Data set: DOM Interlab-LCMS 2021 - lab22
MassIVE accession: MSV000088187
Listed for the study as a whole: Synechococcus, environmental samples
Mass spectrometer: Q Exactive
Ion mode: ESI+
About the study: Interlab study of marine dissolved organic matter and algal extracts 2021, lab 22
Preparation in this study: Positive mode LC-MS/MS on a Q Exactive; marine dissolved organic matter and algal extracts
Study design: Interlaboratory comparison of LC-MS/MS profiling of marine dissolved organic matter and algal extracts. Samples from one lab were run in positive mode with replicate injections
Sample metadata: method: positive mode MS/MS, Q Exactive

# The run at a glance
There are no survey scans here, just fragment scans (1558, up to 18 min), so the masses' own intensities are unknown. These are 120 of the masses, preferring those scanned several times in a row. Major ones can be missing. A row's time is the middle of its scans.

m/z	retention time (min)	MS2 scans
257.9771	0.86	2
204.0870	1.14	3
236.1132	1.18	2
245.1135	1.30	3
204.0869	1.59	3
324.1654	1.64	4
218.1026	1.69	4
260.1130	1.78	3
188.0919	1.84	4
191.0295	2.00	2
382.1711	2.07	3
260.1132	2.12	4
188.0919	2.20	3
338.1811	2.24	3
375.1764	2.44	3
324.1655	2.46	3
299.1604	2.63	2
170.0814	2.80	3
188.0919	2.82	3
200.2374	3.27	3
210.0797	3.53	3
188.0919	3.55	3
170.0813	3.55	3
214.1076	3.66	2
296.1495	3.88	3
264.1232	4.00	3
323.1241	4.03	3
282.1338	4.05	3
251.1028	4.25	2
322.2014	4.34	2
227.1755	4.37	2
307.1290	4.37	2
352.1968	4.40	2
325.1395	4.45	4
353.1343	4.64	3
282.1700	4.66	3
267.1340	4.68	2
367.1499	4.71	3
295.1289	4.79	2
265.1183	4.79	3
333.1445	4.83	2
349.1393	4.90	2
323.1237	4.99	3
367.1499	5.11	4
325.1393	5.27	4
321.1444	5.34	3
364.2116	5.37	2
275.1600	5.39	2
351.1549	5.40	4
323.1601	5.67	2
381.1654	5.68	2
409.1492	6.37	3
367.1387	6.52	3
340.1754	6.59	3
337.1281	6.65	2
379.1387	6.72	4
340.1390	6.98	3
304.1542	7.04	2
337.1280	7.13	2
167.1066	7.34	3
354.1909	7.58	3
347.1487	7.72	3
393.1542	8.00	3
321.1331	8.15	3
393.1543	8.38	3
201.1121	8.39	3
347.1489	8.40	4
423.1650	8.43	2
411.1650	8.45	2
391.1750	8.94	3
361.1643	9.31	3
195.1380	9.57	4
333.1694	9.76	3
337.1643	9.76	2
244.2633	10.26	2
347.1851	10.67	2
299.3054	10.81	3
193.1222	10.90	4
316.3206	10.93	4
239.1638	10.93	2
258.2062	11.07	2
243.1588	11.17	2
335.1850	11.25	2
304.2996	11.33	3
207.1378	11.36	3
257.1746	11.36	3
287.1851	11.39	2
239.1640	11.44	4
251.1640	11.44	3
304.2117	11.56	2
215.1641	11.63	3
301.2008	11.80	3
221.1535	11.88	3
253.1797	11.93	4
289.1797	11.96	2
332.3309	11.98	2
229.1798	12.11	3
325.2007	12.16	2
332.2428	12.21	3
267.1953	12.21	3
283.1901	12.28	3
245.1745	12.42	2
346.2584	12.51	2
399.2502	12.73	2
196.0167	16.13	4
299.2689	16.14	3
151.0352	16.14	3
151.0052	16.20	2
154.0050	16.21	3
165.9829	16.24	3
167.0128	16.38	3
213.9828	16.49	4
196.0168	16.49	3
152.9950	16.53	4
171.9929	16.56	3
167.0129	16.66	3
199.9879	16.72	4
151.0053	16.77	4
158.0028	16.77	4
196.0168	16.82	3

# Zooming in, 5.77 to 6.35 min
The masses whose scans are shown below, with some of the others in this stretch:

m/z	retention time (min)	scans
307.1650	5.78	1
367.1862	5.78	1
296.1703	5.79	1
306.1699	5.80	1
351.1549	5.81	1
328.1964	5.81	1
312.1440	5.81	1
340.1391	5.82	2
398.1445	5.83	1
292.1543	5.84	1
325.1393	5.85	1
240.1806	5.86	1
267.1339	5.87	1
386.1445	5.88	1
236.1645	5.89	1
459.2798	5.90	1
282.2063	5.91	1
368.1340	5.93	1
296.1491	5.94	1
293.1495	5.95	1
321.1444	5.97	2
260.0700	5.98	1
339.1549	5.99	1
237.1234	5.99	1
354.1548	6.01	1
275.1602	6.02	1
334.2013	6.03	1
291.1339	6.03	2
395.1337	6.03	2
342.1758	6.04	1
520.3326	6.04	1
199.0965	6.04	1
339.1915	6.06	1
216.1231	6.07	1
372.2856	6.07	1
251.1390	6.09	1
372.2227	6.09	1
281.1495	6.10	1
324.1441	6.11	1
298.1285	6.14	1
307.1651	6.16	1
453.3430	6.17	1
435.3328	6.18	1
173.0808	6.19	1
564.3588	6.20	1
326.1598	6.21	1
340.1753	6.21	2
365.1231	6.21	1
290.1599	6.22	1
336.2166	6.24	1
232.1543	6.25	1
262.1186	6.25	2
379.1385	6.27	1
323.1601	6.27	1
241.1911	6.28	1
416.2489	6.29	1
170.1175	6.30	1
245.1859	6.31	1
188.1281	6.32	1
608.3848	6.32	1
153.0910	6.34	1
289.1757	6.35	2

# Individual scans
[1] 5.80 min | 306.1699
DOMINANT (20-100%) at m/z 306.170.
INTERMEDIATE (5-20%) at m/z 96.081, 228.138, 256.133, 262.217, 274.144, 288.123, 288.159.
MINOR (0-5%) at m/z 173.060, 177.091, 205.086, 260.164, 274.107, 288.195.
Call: C17H24NO4+; most likely C17H23NO4 as [M+H]+. No structure assigned. Estimated probability 0.88.
Peaks:
  306.170: C17H24NO4+ precursor
  288.159: C17H22NO3+
  274.144: C16H20NO3+
  260.164: C16H22NO2+
  256.133: C16H18NO2+
  228.138: C15H18NO+
  205.086: C12H13O3+
  177.091: C11H13O2+
  173.060: C11H9O2+
  96.081: C6H10N+
Structure candidates for C17H23NO4 [M+H]+, most likely first:
  21% COC1CC=C2CCN3CCCC4(O)COC(=O)C=C4C23C1
  6% COC1CC=C2CCN3CCCC4(CO)OC(=O)C=C4C23C1
  4% CCC1=CC2CC3(OC(=O)C=C13)C1CCC(C(OC)OC)N21
  3% COC(=O)CCC1CC2=CC(=O)OC23CC1N1CCCCC13 (in silico)
  66% not listed

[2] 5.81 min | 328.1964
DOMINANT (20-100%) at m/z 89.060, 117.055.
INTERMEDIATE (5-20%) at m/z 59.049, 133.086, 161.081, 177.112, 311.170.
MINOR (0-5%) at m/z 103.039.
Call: Likely COC(=O)COCCOCCOCCOCCOCCO (C13H26O8, [M+NH4]+). Estimated probability 0.72.
Peaks:
  311.170: C13H27O8+
  177.112: C8H17O4+ (piece *CCOCCOCCOCCO)
  161.081: C7H13O4+
  133.086: C6H13O3+ (piece *CCOCCOCCO)
  117.055: C5H9O3+
  103.039: C4H7O3+
  89.060: C4H9O2+ (piece *CCOCCO)
  59.049: C3H7O+
Structure candidates for C13H26O8 [M+NH4]+, most likely first:
  72% COC(=O)COCCOCCOCCOCCOCCO
  28% not listed

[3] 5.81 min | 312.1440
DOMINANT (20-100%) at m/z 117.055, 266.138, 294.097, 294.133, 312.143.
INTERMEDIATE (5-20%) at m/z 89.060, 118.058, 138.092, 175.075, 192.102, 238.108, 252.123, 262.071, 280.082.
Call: C15H22NO6+; most likely C15H21NO6 as [M+H]+. No structure assigned. Estimated probability 0.93.
Peaks:
  312.143: C15H22NO6+ precursor
  294.133: C15H20NO5+
  266.138: C14H20NO4+
  252.123: C13H18NO4+
  238.108: C12H16NO4+
  192.102: C11H14NO2+
  175.075: C11H11O2+
  138.092: C8H12NO+
  117.055: C5H9O3+
  89.060: C4H9O2+
Structure candidates for C15H21NO6 [M+H]+, most likely first:
  24% Domoic acid, CC(=CC=CC(C)C(=O)O)C1CNC(C(=O)O)C1CC(=O)O
  76% not listed

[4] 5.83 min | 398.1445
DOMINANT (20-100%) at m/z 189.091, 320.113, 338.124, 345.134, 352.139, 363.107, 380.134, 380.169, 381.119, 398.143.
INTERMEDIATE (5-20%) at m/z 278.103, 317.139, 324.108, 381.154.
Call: Composition C18H24NO9+; not identified further. Estimated probability 0.96.
Peaks:
  398.143: C18H24NO9+ precursor
  381.119: C18H21O9+
  380.134: C18H22NO8+
  363.107: C18H19O8+
  352.139: C17H22NO7+
  338.124: C16H20NO7+
  324.108: C15H18NO7+
  320.113: C16H18NO6+
  278.103: C14H16NO5+
  189.091: C12H13O2+

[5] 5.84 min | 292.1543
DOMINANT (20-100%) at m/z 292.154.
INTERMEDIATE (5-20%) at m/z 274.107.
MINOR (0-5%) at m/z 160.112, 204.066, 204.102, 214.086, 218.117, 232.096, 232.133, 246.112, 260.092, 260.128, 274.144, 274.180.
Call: Tentative composition C16H22NO4+. The call may need more than this one scan. Estimated probability 0.54.
Peaks:
  292.154: C16H22NO4+ precursor
  274.144: C16H20NO3+
  260.128: C15H18NO3+
  246.112: C14H16NO3+
  232.133: C14H18NO2+
  232.096: C13H14NO3+
  218.117: C13H16NO2+
  214.086: C13H12NO2+
  204.102: C12H14NO2+
  204.066: C11H10NO3+
  160.112: C11H14N+

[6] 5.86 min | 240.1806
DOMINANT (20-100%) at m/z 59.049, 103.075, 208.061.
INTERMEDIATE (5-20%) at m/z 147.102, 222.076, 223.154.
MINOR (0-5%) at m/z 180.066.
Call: [M+NH4]+ of C10H22O5: Tetraglyme, COCCOCCOCCOCCOC. Estimated probability 0.91. Likely class: Organooxygen compounds.
Peaks:
  223.154: C10H23O5+
  147.102: C7H15O3+ (piece *CCOCCOCCOC)
  103.075: C5H11O2+ (piece *CCOCCOC)
  59.049: C3H7O+
Structure candidates for C10H22O5 [M+NH4]+, most likely first:
  91% Tetraglyme, COCCOCCOCCOCCOC
  9% not listed

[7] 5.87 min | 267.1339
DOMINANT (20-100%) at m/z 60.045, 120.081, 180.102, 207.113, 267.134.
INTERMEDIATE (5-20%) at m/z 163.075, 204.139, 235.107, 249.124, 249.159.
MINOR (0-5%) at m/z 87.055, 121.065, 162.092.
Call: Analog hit: 3-hydroxypentanoyl phenylalanine | CCC(O)CC(=O)NC(Cc1ccccc1)C(=O)O | [M+H]+ | delta +0.9952 | +N -CH. 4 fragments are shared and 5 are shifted. Ion C13H19N2O4+, neutral C13H18N2O4. The link is tentative.
Peaks:
  267.134: C13H19N2O4+ precursor
  235.107: C12H15N2O3+
  207.113: C11H15N2O2+
  180.102: C10H14NO2+
  163.075: C10H11O2+
  121.065: C8H9O+
  120.081: C8H10N+
  60.045: C2H6NO+

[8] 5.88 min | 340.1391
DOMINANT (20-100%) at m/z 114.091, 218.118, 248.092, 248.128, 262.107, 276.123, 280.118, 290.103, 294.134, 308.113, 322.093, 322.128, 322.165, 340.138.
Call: C16H22NO7+; most likely C16H21NO7 as [M+H]+. No structure assigned. Estimated probability 0.84.
Peaks:
  340.138: C16H22NO7+ precursor
  322.128: C16H20NO6+
  308.113: C15H18NO6+
  294.134: C15H20NO5+
  290.103: C15H16NO5+
  280.118: C14H18NO5+
  276.123: C15H18NO4+
  262.107: C14H16NO4+
  248.128: C14H18NO3+
  248.092: C13H14NO4+
  218.118: C13H16NO2+
  114.091: C6H12NO+

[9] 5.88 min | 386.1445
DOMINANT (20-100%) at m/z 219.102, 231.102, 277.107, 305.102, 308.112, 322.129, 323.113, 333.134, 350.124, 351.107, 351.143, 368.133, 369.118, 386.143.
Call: Composition C17H24NO9+; not identified further. Estimated probability 0.99.
Peaks:
  386.143: C17H24NO9+ precursor
  369.118: C17H21O9+
  368.133: C17H22NO8+
  351.107: C17H19O8+
  350.124: C17H20NO7+
  323.113: C16H19O7+
  322.129: C16H20NO6+
  308.112: C15H18NO6+
  305.102: C16H17O6+
  277.107: C15H17O5+
  231.102: C14H15O3+
  219.102: C13H15O3+

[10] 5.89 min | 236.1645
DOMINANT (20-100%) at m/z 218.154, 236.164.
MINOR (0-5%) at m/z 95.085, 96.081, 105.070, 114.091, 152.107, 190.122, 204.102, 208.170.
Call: Composition C14H22NO2+; not identified further. Estimated probability 1.00.
Peaks:
  236.164: C14H22NO2+ precursor
  218.154: C14H20NO+
  208.170: C13H22NO+
  190.122: C12H16NO+
  152.107: C9H14NO+
  114.091: C6H12NO+
  105.070: C8H9+
  96.081: C6H10N+
  95.085: C7H11+

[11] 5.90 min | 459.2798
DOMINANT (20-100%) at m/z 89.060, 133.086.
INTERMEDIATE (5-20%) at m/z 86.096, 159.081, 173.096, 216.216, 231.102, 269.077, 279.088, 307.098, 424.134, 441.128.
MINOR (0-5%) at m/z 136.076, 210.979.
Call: Fragments with one fitting formula: 133.086 C6H13O3+, 89.060 C4H9O2+, 86.096 C5H12N+.

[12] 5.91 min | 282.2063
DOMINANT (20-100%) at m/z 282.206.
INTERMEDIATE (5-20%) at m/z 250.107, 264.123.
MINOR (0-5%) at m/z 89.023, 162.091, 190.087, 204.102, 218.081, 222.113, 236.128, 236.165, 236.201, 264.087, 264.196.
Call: Composition C16H28NO3+; not identified further. This scan alone may not settle the call.

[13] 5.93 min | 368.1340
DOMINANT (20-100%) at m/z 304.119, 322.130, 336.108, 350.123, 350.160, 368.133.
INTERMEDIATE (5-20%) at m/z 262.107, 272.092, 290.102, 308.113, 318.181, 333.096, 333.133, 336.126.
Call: Tentative composition C17H22NO8+. Estimated probability 0.80.
Peaks:
  368.133: C17H22NO8+ precursor
  350.123: C17H20NO7+
  336.108: C16H18NO7+
  333.096: C17H17O7+
  322.130: C16H20NO6+
  308.113: C15H18NO6+
  304.119: C16H18NO5+
  290.102: C15H16NO5+
  272.092: C15H14NO4+
  262.107: C14H16NO4+

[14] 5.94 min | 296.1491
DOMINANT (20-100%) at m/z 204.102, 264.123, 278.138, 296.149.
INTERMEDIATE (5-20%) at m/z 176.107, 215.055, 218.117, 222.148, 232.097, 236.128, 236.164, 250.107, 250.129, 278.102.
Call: C15H22NO5+; most likely C15H21NO5 as [M+H]+. No structure assigned. Estimated probability 0.88.
Peaks:
  296.149: C15H22NO5+ precursor
  278.138: C15H20NO4+
  264.123: C14H18NO4+
  250.107: C13H16NO4+
  236.128: C13H18NO3+
  232.097: C13H14NO3+
  222.148: C13H20NO2+
  218.117: C13H16NO2+
  204.102: C12H14NO2+
  176.107: C11H14NO+

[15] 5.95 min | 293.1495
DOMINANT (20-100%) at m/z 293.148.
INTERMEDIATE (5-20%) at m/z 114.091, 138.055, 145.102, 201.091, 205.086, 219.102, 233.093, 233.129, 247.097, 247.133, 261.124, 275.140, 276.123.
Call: C15H21N2O4+; most likely C15H20N2O4 as [M+H]+. No structure assigned. Estimated probability 0.83.
Peaks:
  293.148: C15H21N2O4+ precursor
  276.123: C15H18NO4+
  275.140: C15H19N2O3+
  261.124: C14H17N2O3+
  247.097: C14H15O4+
  233.129: C13H17N2O2+
  233.093: C12H13N2O3+
  219.102: C13H15O3+
  205.086: C12H13O3+
  201.091: C13H13O2+
  145.102: C11H13+
  138.055: C7H8NO2+
  114.091: C6H12NO+

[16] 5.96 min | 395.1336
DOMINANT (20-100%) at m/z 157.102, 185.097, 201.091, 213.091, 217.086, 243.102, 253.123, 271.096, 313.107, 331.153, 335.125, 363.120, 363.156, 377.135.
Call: Tentative composition C19H23O9+. Estimated probability 0.58.
Peaks:
  313.107: C18H17O5+
  271.096: C16H15O4+
  253.123: C17H17O2+
  243.102: C15H15O3+
  217.086: C13H13O3+
  213.091: C14H13O2+
  201.091: C13H13O2+
  185.097: C13H13O+
  157.102: C12H13+

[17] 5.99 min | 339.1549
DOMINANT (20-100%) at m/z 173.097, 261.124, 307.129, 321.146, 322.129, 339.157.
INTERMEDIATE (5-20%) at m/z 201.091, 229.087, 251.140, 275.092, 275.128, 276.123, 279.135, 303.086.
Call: Composition C16H23N2O6+; not identified further. Estimated probability 0.96.
Peaks:
  339.157: C16H23N2O6+ precursor
  322.129: C16H20NO6+
  307.129: C15H19N2O5+
  279.135: C14H19N2O4+
  276.123: C15H18NO4+
  275.092: C15H15O5+
  261.124: C14H17N2O3+
  251.140: C13H19N2O3+
  229.087: C14H13O3+
  201.091: C13H13O2+
  173.097: C12H13O+

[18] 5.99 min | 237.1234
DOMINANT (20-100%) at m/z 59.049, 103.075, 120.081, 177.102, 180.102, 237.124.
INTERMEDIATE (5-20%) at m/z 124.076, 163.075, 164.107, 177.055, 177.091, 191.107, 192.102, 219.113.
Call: Tentatively methyl (2S)-2-[(2-aminoacetyl)amino]-3-phenylpropanoate, COC(=O)C(Cc1ccccc1)NC(=O)CN or a related isomer (C12H16N2O3, [M+H]+). Estimated probability 0.51. Likely class: Carboxylic acids and derivatives.
Peaks:
  237.124: C12H17N2O3+ precursor
  219.113: C12H15N2O2+
  192.102: C11H14NO2+
  180.102: C10H14NO2+
  177.102: C10H13N2O+
  177.091: C11H13O2+
  177.055: C10H9O3+
  164.107: C10H14NO+
  163.075: C10H11O2+
  124.076: C7H10NO+
  120.081: C8H10N+
  103.075: C5H11O2+
  59.049: C3H7O+

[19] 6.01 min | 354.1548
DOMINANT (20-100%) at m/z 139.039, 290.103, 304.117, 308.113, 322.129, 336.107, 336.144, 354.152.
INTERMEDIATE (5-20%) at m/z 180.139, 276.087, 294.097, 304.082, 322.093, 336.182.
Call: C17H24NO7+; most likely C17H23NO7 as [M+H]+. No structure assigned. Estimated probability 0.84.
Peaks:
  354.152: C17H24NO7+ precursor
  336.144: C17H22NO6+
  322.129: C16H20NO6+
  308.113: C15H18NO6+
  304.117: C16H18NO5+
  294.097: C14H16NO6+
  290.103: C15H16NO5+
  276.087: C14H14NO5+
  180.139: C11H18NO+
  139.039: C7H7O3+

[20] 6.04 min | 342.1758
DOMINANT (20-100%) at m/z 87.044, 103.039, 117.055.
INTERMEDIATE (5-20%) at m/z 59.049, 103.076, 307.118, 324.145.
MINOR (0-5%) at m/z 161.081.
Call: [M+NH4]+ of C13H24O9; best candidate, uncertain: COC(=O)COCCOCCOCCOCCOCC(=O)O. Estimated probability 0.56.
Peaks:
  161.081: C7H13O4+
  117.055: C5H9O3+
  103.076: C5H11O2+
  103.039: C4H7O3+
  87.044: C4H7O2+
  59.049: C3H7O+
Structure candidates for C13H24O9 [M+NH4]+, most likely first:
  56% COC(=O)COCCOCCOCCOCCOCC(=O)O
  44% not listed

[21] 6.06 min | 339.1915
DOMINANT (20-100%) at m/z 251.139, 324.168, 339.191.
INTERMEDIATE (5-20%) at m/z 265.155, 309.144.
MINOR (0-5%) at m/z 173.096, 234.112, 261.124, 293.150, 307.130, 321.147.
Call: Tentative composition C17H27N2O5+. Estimated probability 0.79.
Peaks:
  339.191: C17H27N2O5+ precursor
  324.168: C16H24N2O5+•
  309.144: C15H21N2O5+
  293.150: C15H21N2O4+
  265.155: C14H21N2O3+
  261.124: C14H17N2O3+
  251.139: C13H19N2O3+
  234.112: C13H16NO3+
  173.096: C12H13O+

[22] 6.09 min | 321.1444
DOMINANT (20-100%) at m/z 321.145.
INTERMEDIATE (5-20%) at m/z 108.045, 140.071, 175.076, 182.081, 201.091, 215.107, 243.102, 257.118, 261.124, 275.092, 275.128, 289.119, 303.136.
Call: Composition C16H21N2O5+; not identified further. This scan alone may not settle the call. Estimated probability 0.93.
Peaks:
  321.145: C16H21N2O5+ precursor
  289.119: C15H17N2O4+
  275.092: C15H15O5+
  261.124: C14H17N2O3+
  243.102: C15H15O3+
  215.107: C14H15O2+
  201.091: C13H13O2+
  182.081: C9H12NO3+
  175.076: C11H11O2+
  140.071: C7H10NO2+
  108.045: C6H6NO+

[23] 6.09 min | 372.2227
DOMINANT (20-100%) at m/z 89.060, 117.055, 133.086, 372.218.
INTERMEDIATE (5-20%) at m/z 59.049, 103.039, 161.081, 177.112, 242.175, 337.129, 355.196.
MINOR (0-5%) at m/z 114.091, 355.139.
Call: Likely COC(=O)COCCOCCOCCOCCOCCOCCO (C15H30O9, [M+NH4]+). Estimated probability 0.71. Likely class: Carboxylic acids and derivatives.
Peaks:
  355.196: C15H31O9+
  242.175: C13H24NO3+
  177.112: C8H17O4+ (piece *CCOCCOCCOCCO)
  161.081: C7H13O4+
  133.086: C6H13O3+ (piece *CCOCCOCCO)
  117.055: C5H9O3+
  103.039: C4H7O3+
  89.060: C4H9O2+ (piece *CCOCCO)
  59.049: C3H7O+
Structure candidates for C15H30O9 [M+NH4]+, most likely first:
  71% COC(=O)COCCOCCOCCOCCOCCOCCO
  5% O=C(O)CCOCCOCCOCCOCCOCCOCCO
  24% not listed

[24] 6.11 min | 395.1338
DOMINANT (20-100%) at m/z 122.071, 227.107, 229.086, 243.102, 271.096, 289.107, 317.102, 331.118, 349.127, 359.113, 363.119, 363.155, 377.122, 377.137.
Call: Tentative composition C19H23O9+. Estimated probability 0.84.
Peaks:
  377.122: C19H21O8+
  359.113: C19H19O7+
  349.127: C18H21O7+
  331.118: C18H19O6+
  317.102: C17H17O6+
  289.107: C16H17O5+
  271.096: C16H15O4+
  243.102: C15H15O3+
  229.086: C14H13O3+
  227.107: C15H15O2+

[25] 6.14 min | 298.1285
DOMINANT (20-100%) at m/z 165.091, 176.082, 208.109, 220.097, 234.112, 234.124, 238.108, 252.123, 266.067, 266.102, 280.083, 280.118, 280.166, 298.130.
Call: Losses from the precursor: H2O to 280.118, CH2O2 to 252.123, C2H4O2 to 238.108, CH2O2 + H2O to 234.112. Fragments with one fitting formula: 165.091 C10H13O2+.

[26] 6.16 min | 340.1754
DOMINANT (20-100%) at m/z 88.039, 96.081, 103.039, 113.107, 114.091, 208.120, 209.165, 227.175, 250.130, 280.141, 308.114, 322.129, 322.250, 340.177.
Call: Composition C17H26NO6+; not identified further. This scan alone may not settle the call.

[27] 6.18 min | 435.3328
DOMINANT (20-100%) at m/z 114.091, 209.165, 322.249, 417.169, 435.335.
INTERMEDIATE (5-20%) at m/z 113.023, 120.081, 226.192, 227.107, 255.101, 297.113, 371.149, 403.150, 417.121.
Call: C24H43N4O3+; most likely C24H42N4O3 as [M+H]+. No structure assigned. Estimated probability 0.75.
Peaks:
  435.335: C24H43N4O3+ precursor
  322.249: C18H32N3O2+
  227.107: C15H15O2+
  226.192: C12H24N3O+
  209.165: C12H21N2O+
  120.081: C8H10N+
  114.091: C6H12NO+
  113.023: C5H5O3+

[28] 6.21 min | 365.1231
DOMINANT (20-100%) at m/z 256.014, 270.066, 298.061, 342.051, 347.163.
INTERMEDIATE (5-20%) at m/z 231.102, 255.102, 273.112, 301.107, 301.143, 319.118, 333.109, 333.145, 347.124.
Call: Tentative composition C18H21O8+. This ion alone may not settle the call.

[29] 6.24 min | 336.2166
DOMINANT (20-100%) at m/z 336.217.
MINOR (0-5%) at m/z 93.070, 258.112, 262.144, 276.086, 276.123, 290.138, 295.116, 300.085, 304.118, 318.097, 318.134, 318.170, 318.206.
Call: Tentative composition C19H30NO4+.

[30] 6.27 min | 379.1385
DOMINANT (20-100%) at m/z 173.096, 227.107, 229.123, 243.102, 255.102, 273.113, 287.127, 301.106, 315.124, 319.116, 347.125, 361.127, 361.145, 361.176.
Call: C19H23O8+; most likely C19H22O8 as [M+H]+. No structure assigned. Estimated probability 0.84.
Peaks:
  361.127: C19H21O7+
  315.124: C18H19O5+
  287.127: C17H19O4+
  273.113: C16H17O4+
  255.102: C16H15O3+
  243.102: C15H15O3+
  229.123: C15H17O2+
  227.107: C15H15O2+
  173.096: C12H13O+

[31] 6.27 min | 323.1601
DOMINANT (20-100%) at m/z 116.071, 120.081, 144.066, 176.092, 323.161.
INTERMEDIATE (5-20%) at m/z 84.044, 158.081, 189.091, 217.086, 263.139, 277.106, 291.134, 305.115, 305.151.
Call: [M+H]+ of C16H22N2O5; probably COC(=O)CCC(NC(=O)C(N)Cc1ccccc1)C(=O)OC or a near isomer. Estimated probability 0.70. Likely class: Carboxylic acids and derivatives.
Peaks:
  323.161: C16H23N2O5+ precursor
  305.151: C16H21N2O4+
  291.134: C15H19N2O4+
  263.139: C14H19N2O3+
  217.086: C13H13O3+
  189.091: C12H13O2+
  176.092: C7H14NO4+
  158.081: C7H12NO3+
  144.066: C6H10NO3+
  120.081: C8H10N+
  116.071: C5H10NO2+
  84.044: C4H6NO+

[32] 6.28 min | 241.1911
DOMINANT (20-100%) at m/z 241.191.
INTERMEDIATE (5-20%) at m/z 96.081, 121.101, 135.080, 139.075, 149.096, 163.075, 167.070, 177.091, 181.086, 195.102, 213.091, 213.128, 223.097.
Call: Tentative composition C13H25N2O2+.

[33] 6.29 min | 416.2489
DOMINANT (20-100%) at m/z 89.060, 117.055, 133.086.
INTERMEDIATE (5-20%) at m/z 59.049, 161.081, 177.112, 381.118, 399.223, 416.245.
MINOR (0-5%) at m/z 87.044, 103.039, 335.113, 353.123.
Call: Tentatively COC(=O)COCCOCCOCCOCCOCCOCCOCCO or a related isomer (C17H34O10, [M+NH4]+). Estimated probability 0.52. Likely class: Carboxylic acids and derivatives.
Peaks:
  416.245: C17H38NO10+ precursor
  399.223: C17H35O10+
  177.112: C8H17O4+
  161.081: C7H13O4+
  133.086: C6H13O3+
  117.055: C5H9O3+
  103.039: C4H7O3+
  89.060: C4H9O2+
  87.044: C4H7O2+
  59.049: C3H7O+
Structure candidates for C17H34O10 [M+NH4]+, most likely first:
  38% COC(=O)COCCOCCOCCOCCOCCOCCOCCO
  62% not listed

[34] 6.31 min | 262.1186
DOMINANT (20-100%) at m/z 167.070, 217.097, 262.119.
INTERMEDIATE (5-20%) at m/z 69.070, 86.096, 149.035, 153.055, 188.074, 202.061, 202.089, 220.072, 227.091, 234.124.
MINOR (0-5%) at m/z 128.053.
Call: [M+H]+ of C13H15N3O3; probably Imazapyr, CC(C)C1(C)NC(c2ncccc2C(=O)O)=NC1=O or a near isomer. Estimated probability 0.77.
Peaks:
  262.119: C13H16N3O3+ precursor
  234.124: C12H16N3O2+
  220.072: C10H10N3O3+
  217.097: C12H13N2O2+
  202.061: C10H8N3O2+
  167.070: C9H11O3+
  153.055: C8H9O3+
  149.035: C7H5N2O2+
  86.096: C5H12N+
  69.070: C5H9+
Structure candidates for C13H15N3O3 [M+H]+, most likely first:
  25% Imazapyr, CC(C)C1(C)NC(c2ncccc2C(=O)O)=NC1=O
  75% not listed

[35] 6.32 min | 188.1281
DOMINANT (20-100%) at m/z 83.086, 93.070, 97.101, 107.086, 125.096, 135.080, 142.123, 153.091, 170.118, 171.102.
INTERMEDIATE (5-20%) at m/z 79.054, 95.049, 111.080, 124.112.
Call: [M+H]+ of C9H17NO3; best candidate, uncertain: 9-amino-9-oxononanoic acid, NC(=O)CCCCCCCC(=O)O. Estimated probability 0.52.
Peaks:
  171.102: C9H15O3+
  170.118: C9H16NO2+
  153.091: C9H13O2+
  142.123: C8H16NO+
  135.080: C9H11O+
  125.096: C8H13O+
  124.112: C8H14N+
  111.080: C7H11O+
  107.086: C8H11+
  97.101: C7H13+
  95.049: C6H7O+
  93.070: C7H9+
  83.086: C6H11+
  79.054: C6H7+
Structure candidates for C9H17NO3 [M+H]+, most likely first:
  52% 9-amino-9-oxononanoic acid, NC(=O)CCCCCCCC(=O)O
  7% 8-amino-7-oxononanoic acid, CC(N)C(=O)CCCCCC(=O)O
  5% 8-amino-2-methyl-8-oxooctanoic acid, CC(CCCCCC(N)=O)C(=O)O
  36% not listed

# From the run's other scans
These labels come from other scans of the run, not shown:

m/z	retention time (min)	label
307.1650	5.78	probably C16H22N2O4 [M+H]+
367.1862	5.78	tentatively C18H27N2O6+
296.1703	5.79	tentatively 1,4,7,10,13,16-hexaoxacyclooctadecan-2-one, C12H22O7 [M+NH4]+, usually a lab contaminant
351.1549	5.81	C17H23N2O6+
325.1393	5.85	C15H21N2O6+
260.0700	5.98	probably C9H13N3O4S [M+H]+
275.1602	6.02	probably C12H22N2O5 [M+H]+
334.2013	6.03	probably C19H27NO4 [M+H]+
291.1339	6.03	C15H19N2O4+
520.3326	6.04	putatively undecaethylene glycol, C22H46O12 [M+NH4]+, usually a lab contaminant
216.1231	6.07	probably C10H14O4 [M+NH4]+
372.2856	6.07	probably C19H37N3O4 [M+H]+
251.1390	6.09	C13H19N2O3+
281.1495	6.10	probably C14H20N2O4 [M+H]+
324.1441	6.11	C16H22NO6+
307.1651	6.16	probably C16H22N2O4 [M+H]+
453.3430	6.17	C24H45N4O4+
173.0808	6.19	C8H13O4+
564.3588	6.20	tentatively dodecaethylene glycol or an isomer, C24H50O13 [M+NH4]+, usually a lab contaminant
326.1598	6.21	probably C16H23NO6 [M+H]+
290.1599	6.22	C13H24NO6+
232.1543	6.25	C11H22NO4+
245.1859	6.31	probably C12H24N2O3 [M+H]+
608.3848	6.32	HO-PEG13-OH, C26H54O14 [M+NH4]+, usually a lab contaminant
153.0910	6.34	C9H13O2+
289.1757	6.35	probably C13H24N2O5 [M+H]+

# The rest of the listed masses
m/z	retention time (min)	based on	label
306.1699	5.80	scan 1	probably C17H23NO4 [M+H]+
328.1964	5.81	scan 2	likely COC(=O)COCCOCCOCCOCCOCCO, C13H26O8 [M+NH4]+, usually a lab contaminant
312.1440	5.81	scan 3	probably C15H21NO6 [M+H]+
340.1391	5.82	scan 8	probably C16H21NO7 [M+H]+
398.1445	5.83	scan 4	C18H24NO9+
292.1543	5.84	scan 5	tentatively C16H22NO4+
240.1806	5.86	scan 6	Tetraglyme, C10H22O5 [M+NH4]+, usually a lab contaminant
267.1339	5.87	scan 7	probably C13H18N2O4 [M+H]+
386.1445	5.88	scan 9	C17H24NO9+
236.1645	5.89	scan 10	C14H22NO2+
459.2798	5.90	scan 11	unassigned
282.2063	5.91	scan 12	probably C16H28NO3+
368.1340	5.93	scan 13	tentatively C17H22NO8+
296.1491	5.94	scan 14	probably C15H21NO5 [M+H]+
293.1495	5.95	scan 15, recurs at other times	probably C15H20N2O4 [M+H]+ (perhaps background, or a peak's tail)
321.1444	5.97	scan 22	probably C16H21N2O5+
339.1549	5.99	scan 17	C16H23N2O6+
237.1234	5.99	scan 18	tentatively methyl (2S)-2-[(2-aminoacetyl)amino]-3-phenylpropanoate or an isomer, C12H16N2O3 [M+H]+
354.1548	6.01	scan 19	probably C17H23NO7 [M+H]+
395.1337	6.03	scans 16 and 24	tentatively C19H23O9+
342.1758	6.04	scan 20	tentatively COC(=O)COCCOCCOCCOCCOCC(=O)O, C13H24O9 [M+NH4]+, usually a lab contaminant
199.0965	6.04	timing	probably [M+H]+ of the molecule that gives 216.1231 (C10H14O4)
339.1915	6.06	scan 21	tentatively C17H27N2O5+
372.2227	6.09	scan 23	likely COC(=O)COCCOCCOCCOCCOCCOCCO, C15H30O9 [M+NH4]+, usually a lab contaminant
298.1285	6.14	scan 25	unassigned
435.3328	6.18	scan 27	probably C24H42N4O3 [M+H]+
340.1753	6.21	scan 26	probably C17H26NO6+
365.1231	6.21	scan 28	tentatively C18H21O8+
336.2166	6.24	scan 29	tentatively C19H30NO4+
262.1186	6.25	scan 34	likely Imazapyr or an isomer, C13H15N3O3 [M+H]+
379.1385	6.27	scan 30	probably C19H22O8 [M+H]+
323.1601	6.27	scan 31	likely COC(=O)CCC(NC(=O)C(N)Cc1ccccc1)C(=O)OC or an isomer, C16H22N2O5 [M+H]+
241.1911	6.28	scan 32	tentatively C13H25N2O2+
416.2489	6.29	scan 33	tentatively COC(=O)COCCOCCOCCOCCOCCOCCOCCO or an isomer, C17H34O10 [M+NH4]+, usually a lab contaminant
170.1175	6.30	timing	probably [M+H-H2O]+ of the molecule that gives 188.1281 (tentatively 9-amino-9-oxononanoic acid)
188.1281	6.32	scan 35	tentatively 9-amino-9-oxononanoic acid, C9H17NO3 [M+H]+

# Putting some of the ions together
- At 6.07 min, 2 masses probably come from one molecule, C10H14O4: 216.1231 [M+NH4]+ and 199.0965 [M+H]+.
- At 6.32 min, 2 masses probably come from one molecule, tentatively 9-amino-9-oxononanoic acid (C9H17NO3): 188.1281 [M+H]+ and 170.1175 [M+H-H2O]+.